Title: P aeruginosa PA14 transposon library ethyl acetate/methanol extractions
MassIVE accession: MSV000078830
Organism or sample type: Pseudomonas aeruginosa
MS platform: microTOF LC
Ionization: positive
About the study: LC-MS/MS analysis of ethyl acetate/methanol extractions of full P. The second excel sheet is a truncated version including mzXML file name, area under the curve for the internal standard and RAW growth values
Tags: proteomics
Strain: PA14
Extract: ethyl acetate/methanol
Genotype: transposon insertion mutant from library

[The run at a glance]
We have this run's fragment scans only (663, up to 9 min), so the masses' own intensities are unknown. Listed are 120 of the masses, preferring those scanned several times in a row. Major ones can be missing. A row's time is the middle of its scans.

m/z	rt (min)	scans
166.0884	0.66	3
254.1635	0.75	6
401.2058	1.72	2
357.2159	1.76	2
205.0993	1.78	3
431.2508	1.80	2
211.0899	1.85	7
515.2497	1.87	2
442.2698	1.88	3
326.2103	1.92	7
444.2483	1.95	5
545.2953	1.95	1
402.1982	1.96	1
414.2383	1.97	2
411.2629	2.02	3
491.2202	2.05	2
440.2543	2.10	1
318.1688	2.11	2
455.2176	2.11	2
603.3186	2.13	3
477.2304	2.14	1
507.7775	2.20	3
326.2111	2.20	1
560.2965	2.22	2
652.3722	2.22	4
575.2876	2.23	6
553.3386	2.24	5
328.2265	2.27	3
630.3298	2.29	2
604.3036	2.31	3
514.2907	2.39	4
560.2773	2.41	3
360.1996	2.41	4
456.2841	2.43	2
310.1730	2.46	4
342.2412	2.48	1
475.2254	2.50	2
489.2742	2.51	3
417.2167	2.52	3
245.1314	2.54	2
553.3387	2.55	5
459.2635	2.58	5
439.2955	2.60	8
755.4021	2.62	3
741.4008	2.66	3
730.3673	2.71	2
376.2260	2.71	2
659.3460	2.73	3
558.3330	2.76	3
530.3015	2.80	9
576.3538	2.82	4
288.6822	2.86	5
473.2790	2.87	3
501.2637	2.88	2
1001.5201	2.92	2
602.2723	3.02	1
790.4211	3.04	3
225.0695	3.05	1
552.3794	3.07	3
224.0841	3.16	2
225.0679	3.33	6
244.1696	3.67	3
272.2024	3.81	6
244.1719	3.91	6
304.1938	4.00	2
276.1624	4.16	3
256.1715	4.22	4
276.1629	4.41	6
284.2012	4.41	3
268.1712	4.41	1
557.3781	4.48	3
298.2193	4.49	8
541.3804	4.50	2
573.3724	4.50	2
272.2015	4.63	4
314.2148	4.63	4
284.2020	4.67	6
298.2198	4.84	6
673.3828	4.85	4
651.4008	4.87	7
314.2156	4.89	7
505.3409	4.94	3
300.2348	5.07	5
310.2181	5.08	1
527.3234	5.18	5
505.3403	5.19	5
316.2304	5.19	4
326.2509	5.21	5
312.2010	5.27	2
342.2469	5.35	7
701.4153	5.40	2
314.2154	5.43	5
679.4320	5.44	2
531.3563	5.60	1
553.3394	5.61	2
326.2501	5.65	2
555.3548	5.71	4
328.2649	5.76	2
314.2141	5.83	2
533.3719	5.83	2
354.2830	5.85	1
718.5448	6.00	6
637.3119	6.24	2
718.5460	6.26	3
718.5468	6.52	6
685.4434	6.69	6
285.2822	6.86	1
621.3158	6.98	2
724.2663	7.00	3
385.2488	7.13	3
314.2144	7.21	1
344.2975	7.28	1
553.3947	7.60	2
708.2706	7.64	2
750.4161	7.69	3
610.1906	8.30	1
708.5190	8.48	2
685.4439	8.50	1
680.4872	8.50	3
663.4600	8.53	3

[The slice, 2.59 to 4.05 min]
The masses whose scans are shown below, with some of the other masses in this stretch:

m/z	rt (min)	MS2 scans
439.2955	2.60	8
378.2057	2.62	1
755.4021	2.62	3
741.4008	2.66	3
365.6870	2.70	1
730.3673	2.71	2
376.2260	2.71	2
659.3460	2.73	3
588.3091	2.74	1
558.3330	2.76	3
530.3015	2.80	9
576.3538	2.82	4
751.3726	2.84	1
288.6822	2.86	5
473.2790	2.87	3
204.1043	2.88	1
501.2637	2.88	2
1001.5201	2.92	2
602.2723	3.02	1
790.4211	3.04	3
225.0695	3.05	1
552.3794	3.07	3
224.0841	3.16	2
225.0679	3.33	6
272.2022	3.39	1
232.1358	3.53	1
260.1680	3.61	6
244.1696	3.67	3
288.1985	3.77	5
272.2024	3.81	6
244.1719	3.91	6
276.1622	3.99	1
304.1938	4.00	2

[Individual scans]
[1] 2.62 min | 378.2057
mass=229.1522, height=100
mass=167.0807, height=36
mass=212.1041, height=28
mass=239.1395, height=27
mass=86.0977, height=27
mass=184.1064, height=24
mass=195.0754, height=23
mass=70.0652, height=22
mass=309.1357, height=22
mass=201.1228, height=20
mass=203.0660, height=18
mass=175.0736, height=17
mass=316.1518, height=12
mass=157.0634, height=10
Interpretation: Ion formula probably C19H28N3O5+. This scan alone may not settle the call. Confidence 0.75.
Peaks: 316.1518 C18H22NO4+ (CH6N2O lost) | 239.1395 C12H19N2O3+ (C7H9NO2 lost) | 229.1522 C11H21N2O3+ (C8H7NO2 lost) | 212.1041 C9H14N3O3+ (C10H14O2 lost) | 203.0660 C7H11N2O5+ (C12H17N lost) | 201.1228 C9H17N2O3+ (C10H11NO2 lost) | 195.0754 C9H11N2O3+ (C10H17NO2 lost) | 184.1064 C8H14N3O2+ (C11H14O3 lost) | 167.0807 C8H11N2O2+ | 86.0977 C5H12N+ | 70.0652 C4H8N+

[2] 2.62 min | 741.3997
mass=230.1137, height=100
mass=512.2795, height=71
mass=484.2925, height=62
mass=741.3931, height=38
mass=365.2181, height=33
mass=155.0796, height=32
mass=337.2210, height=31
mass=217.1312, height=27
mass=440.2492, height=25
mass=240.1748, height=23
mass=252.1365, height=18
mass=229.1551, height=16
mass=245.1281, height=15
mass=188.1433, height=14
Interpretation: [M+H]+ of C36H52N8O9; a weak lead is CCC(C)C(NC(=O)C1CCCN1C(=O)CNC(=O)C1CCCN1C(=O)C(N)Cc1ccccc1)C(=O)N1CCCC1C(=O)NC(CC(N)=O)C(=O)O or something close to it. This scan alone may not settle the call. Confidence 0.57.
Peaks: 741.3931 C36H53N8O9+ (precursor) | 240.1748 C17H22N+ | 229.1551 C11H21N2O3+ | 188.1433 C13H18N+

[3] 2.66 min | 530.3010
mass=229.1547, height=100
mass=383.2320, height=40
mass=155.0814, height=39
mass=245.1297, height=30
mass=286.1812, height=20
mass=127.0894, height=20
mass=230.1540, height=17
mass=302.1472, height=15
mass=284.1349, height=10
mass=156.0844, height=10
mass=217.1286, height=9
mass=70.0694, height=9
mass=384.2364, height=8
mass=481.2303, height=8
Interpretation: [M+H]+ of C27H39N5O6; a weak lead is CCC(C)C(NC(=O)C1CCCN1C(=O)CNC(=O)C1CCCN1C(=O)C(N)Cc1ccccc1)C(=O)O or something close to it. Confidence 0.52. Class: Polypeptides.
Peaks: 286.1812 C18H24NO2+ | 284.1349 C11H18N5O4+ | 230.1540 C15H20NO+ | 229.1547 C11H21N2O3+ | 217.1286 C8H17N4O3+ | 155.0814 C7H11N2O2+
Possible structures for C27H39N5O6 [M+H]+ (probability): 0.36 CCC(C)C(NC(=O)C1CCCN1C(=O)CNC(=O)C1CCCN1C(=O)C(N)Cc1ccccc1)C(=O)O | 0.08 CC(C)CC(NC(=O)C1CCCN1C(=O)CNC(=O)C1CCCN1C(=O)C(N)Cc1ccccc1)C(=O)O (in silico) | 0.04 CCC(C)C(NC(=O)C1CCCN1C(=O)C(Cc1ccccc1)NC(=O)C1CCCN1C(=O)CN)C(=O)O | 0.52 something else

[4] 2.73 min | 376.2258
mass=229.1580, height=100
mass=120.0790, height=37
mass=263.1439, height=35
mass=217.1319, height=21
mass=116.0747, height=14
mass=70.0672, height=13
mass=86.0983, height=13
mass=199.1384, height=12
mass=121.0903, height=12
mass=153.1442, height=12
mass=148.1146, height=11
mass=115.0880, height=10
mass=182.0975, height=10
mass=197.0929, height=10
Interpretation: Ion formula probably C20H30N3O4+. Confidence 0.58.
Peaks: 263.1439 C19H19O+ | 229.1580 C16H21O+ (C4H9N3O3 lost) | 217.1319 C13H17N2O+ (C7H13NO3 lost) | 197.0929 C9H13N2O3+ (C11H17NO lost) | 182.0975 C13H12N+ (C7H18N2O4 lost) | 120.0790 C8H10N+ | 115.0880 C5H11N2O+ | 86.0983 C5H12N+
Possible structures for C20H29N3O4 [M+H]+ (probability): 0.35 Phe-Pro-Ile, CCC(C)C(NC(=O)C1CCCN1C(=O)C(N)Cc1ccccc1)C(=O)O | 0.65 something else

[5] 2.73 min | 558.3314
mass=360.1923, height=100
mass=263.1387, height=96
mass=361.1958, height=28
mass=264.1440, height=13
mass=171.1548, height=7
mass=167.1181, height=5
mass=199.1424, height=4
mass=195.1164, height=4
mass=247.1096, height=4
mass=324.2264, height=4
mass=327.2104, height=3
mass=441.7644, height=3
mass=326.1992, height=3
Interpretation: Likely CC(C)C(N)C(=O)NC(C(=O)N1CCCC1C(=O)N1CCCC1C(=O)NC(Cc1ccccc1)C(=O)O)C(C)C or a close isomer (C29H43N5O6, [M+H]+). Confidence 0.76. Class: Polypeptides.
Peaks: 360.1923 C19H26N3O4+ (C10H18N2O2 lost) | 263.1387 C14H19N2O3+ | 167.1181 C9H15N2O+

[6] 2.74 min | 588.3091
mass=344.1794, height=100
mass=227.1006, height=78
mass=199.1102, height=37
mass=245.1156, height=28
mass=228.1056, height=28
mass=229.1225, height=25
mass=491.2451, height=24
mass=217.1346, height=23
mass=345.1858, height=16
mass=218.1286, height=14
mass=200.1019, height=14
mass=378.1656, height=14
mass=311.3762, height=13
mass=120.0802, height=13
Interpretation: Likely formula C29H41N5O8 ([M+H]+, ion C29H42N5O8+). This scan alone may not settle the call. Confidence 0.86.
Peaks: 491.2451 C24H35N4O7+ (C5H7NO lost) | 345.1858 C24H25O2+ | 229.1225 C15H17O2+ | 218.1286 C12H16N3O+ | 217.1346 C13H17N2O+ | 200.1019 C8H14N3O3+ | 120.0802 C8H10N+

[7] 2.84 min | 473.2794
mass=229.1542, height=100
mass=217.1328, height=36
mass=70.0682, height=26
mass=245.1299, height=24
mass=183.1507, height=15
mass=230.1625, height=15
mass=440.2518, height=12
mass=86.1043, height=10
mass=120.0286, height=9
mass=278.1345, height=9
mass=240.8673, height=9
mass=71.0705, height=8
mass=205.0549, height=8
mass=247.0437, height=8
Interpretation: Likely formula C25H36N4O5 ([M+H]+, ion C25H37N4O5+). Confidence 0.82. Class: Polypeptides. This scan alone may not settle the call.
Peaks: 247.0437 C10H7N4O4+ | 229.1542 C11H21N2O3+ | 217.1328 C13H17N2O+ | 205.0549 C5H9N4O5+ | 183.1507 C10H19N2O+ | 120.0286 C3H6NO4+
Possible structures for C25H36N4O5 [M+H]+ (probability): 0.15 CCC(C)C(NC(=O)C1CCCN1C(=O)C(Cc1ccccc1)NC(=O)C1CCCN1)C(=O)O (in silico) | 0.03 CC(C)CC(NC(=O)C1CCCN1C(=O)C(Cc1ccccc1)NC(=O)C1CCCN1)C(=O)O (in silico) | 0.82 something else

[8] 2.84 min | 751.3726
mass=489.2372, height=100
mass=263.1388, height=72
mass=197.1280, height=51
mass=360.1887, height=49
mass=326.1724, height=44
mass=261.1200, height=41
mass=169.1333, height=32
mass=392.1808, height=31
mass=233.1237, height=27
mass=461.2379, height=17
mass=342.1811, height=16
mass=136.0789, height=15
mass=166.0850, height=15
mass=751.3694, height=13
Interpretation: Ion formula probably C38H51N6O10+. This scan alone may not settle the call. Confidence 0.51.
Peaks: 751.3694 C38H51N6O10+ (precursor) | 263.1388 C14H19N2O3+ | 261.1200 C9H17N4O5+ | 233.1237 C8H17N4O4+ | 197.1280 C10H17N2O2+ | 169.1333 C9H17N2O+
Possible structures for C38H50N6O10 [M+H]+ (probability): 0.35 CC(C)C(NC(=O)C1CCCN1C(=O)C(N)Cc1ccc(O)cc1)C(=O)NC(CCC(=O)O)C(=O)N1CCCC1C(=O)NC(Cc1ccccc1)C(=O)O | 0.65 something else

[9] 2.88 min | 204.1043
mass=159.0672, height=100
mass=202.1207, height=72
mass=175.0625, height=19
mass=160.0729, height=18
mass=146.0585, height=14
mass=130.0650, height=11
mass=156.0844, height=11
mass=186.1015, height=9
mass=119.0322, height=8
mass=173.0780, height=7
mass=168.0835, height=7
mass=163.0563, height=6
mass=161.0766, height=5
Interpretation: Reads as calcium adduct ion (CaC9H19NNa+). Confidence 0.63.

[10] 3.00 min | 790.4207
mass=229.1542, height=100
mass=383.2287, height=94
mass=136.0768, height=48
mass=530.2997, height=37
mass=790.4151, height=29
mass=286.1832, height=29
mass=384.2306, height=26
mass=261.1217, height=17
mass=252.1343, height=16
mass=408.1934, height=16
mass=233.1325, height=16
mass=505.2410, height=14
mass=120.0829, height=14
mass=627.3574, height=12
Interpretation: [M+H]+ of C41H55N7O9; a weak lead is CCC(C)C(NC(=O)C1CCCN1C(=O)CNC(=O)C1CCCN1C(=O)C(Cc1ccccc1)NC(=O)C1CCCN1C(=O)C(N)Cc1ccc(O)cc1)C(=O)O or something close to it. Confidence 0.68.
Peaks: 790.4151 C41H56N7O9+ (precursor) | 252.1343 C12H18N3O3+ | 233.1325 C18H17+ | 229.1542 C11H21N2O3+ | 136.0768 C8H10NO+

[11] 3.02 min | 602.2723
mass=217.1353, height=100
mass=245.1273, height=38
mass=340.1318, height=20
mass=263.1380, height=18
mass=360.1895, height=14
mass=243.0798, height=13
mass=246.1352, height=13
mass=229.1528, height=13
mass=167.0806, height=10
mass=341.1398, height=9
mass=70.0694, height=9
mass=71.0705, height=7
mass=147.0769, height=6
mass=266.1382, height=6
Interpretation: Ion formula probably C29H40N5O7S+. This scan alone may not settle the call. Confidence 0.63.
Peaks: 245.1273 C14H17N2O2+ | 229.1528 C11H21N2O3+ | 167.0806 C8H11N2O2+ | 147.0769 C5H11N2O3+
Possible structures for C29H39N5O7S [M+H]+ (probability): 0.12 CSCCC(NC(=O)C1CCC(=O)N1)C(=O)N1CCCC1C(=O)NC(Cc1ccccc1)C(=O)N1CCCC1C(=O)O (in silico) | 0.88 something else

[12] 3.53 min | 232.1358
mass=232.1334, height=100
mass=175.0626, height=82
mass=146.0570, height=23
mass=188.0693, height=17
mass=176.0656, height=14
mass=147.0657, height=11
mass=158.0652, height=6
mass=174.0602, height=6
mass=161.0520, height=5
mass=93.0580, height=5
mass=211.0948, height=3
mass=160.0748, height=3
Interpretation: Likely formula C14H17NO2 ([M+H]+, ion C14H18NO2+). Confidence 0.80.
Peaks: 232.1334 C14H18NO2+ (precursor) | 188.0693 C11H10NO2+ (C3H8 lost) | 160.0748 C10H10NO+ (C4H8O lost)

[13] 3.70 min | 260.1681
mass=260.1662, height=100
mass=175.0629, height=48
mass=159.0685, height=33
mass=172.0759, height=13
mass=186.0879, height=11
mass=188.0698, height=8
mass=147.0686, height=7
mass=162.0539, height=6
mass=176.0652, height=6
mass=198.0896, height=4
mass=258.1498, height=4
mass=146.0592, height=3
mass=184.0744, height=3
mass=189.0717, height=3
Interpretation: Reads as calcium adduct ion (CaC15H26N+). Confidence 0.70.

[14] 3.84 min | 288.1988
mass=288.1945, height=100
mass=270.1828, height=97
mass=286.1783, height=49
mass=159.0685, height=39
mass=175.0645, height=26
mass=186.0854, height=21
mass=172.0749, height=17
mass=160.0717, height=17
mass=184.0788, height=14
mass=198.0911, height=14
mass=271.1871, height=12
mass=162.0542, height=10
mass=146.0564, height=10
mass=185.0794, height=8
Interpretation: Ion formula probably C18H26NO2+. This scan alone may not settle the call. Confidence 0.87.
Peaks: 288.1945 C18H26NO2+ (precursor) | 270.1828 C18H24NO+ (H2O lost) | 172.0749 C11H10NO+ (C7H16O lost) | 162.0542 C9H8NO2+ (C9H18 lost)

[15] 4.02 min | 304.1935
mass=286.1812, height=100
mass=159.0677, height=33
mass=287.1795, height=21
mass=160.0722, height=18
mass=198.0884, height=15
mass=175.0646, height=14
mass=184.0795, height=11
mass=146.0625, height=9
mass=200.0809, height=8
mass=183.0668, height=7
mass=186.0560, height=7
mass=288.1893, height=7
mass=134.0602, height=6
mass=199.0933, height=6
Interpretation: Ion formula probably C18H26NO3+. Confidence 0.55.
Peaks: 286.1812 C18H24NO2+ (H2O lost) | 134.0602 C8H8NO+ (C10H18O2 lost)

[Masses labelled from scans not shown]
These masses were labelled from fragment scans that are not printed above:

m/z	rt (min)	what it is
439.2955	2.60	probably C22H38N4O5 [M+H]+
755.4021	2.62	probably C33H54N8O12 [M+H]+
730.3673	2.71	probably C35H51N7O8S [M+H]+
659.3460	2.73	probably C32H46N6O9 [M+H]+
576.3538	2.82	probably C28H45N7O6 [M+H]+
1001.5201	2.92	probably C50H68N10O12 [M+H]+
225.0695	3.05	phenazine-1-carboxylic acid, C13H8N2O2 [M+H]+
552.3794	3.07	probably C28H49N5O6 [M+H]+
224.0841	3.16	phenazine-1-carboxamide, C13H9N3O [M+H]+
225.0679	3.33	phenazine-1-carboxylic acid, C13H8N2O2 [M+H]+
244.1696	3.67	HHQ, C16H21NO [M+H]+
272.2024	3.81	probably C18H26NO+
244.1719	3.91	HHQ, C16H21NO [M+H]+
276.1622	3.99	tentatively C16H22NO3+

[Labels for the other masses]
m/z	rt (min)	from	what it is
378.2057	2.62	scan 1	tentatively C19H28N3O5+
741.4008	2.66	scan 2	tentatively CCC(C)C(NC(=O)C1CCCN1C(=O)CNC(=O)C1CCCN1C(=O)C(N)Cc1ccccc1)C(=O)N1CCCC1C(=O)NC(CC(N)=O)C(=O)O or an isomer, C36H52N8O9 [M+H]+
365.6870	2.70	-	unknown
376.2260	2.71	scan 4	tentatively C20H30N3O4+
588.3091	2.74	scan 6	probably C29H41N5O8 [M+H]+
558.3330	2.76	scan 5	likely CC(C)C(N)C(=O)NC(C(=O)N1CCCC1C(=O)N1CCCC1C(=O)NC(Cc1ccccc1)C(=O)O)C(C)C or an isomer, C29H43N5O6 [M+H]+
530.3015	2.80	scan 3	tentatively CCC(C)C(NC(=O)C1CCCN1C(=O)CNC(=O)C1CCCN1C(=O)C(N)Cc1ccccc1)C(=O)O or an isomer, C27H39N5O6 [M+H]+
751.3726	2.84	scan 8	tentatively C38H51N6O10+
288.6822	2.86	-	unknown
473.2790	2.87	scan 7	probably C25H36N4O5 [M+H]+
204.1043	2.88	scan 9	probably a calcium adduct ion
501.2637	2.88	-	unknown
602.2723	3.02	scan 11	tentatively C29H40N5O7S+
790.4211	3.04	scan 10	tentatively CCC(C)C(NC(=O)C1CCCN1C(=O)CNC(=O)C1CCCN1C(=O)C(Cc1ccccc1)NC(=O)C1CCCN1C(=O)C(N)Cc1ccc(O)cc1)C(=O)O or an isomer, C41H55N7O9 [M+H]+
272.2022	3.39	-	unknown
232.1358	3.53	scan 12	probably C14H17NO2 [M+H]+
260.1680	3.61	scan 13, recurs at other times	probably a calcium adduct ion (perhaps background, or a peak's tail)
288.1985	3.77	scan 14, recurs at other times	tentatively C18H26NO2+ (perhaps background, or a peak's tail)
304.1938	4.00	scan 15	tentatively C18H26NO3+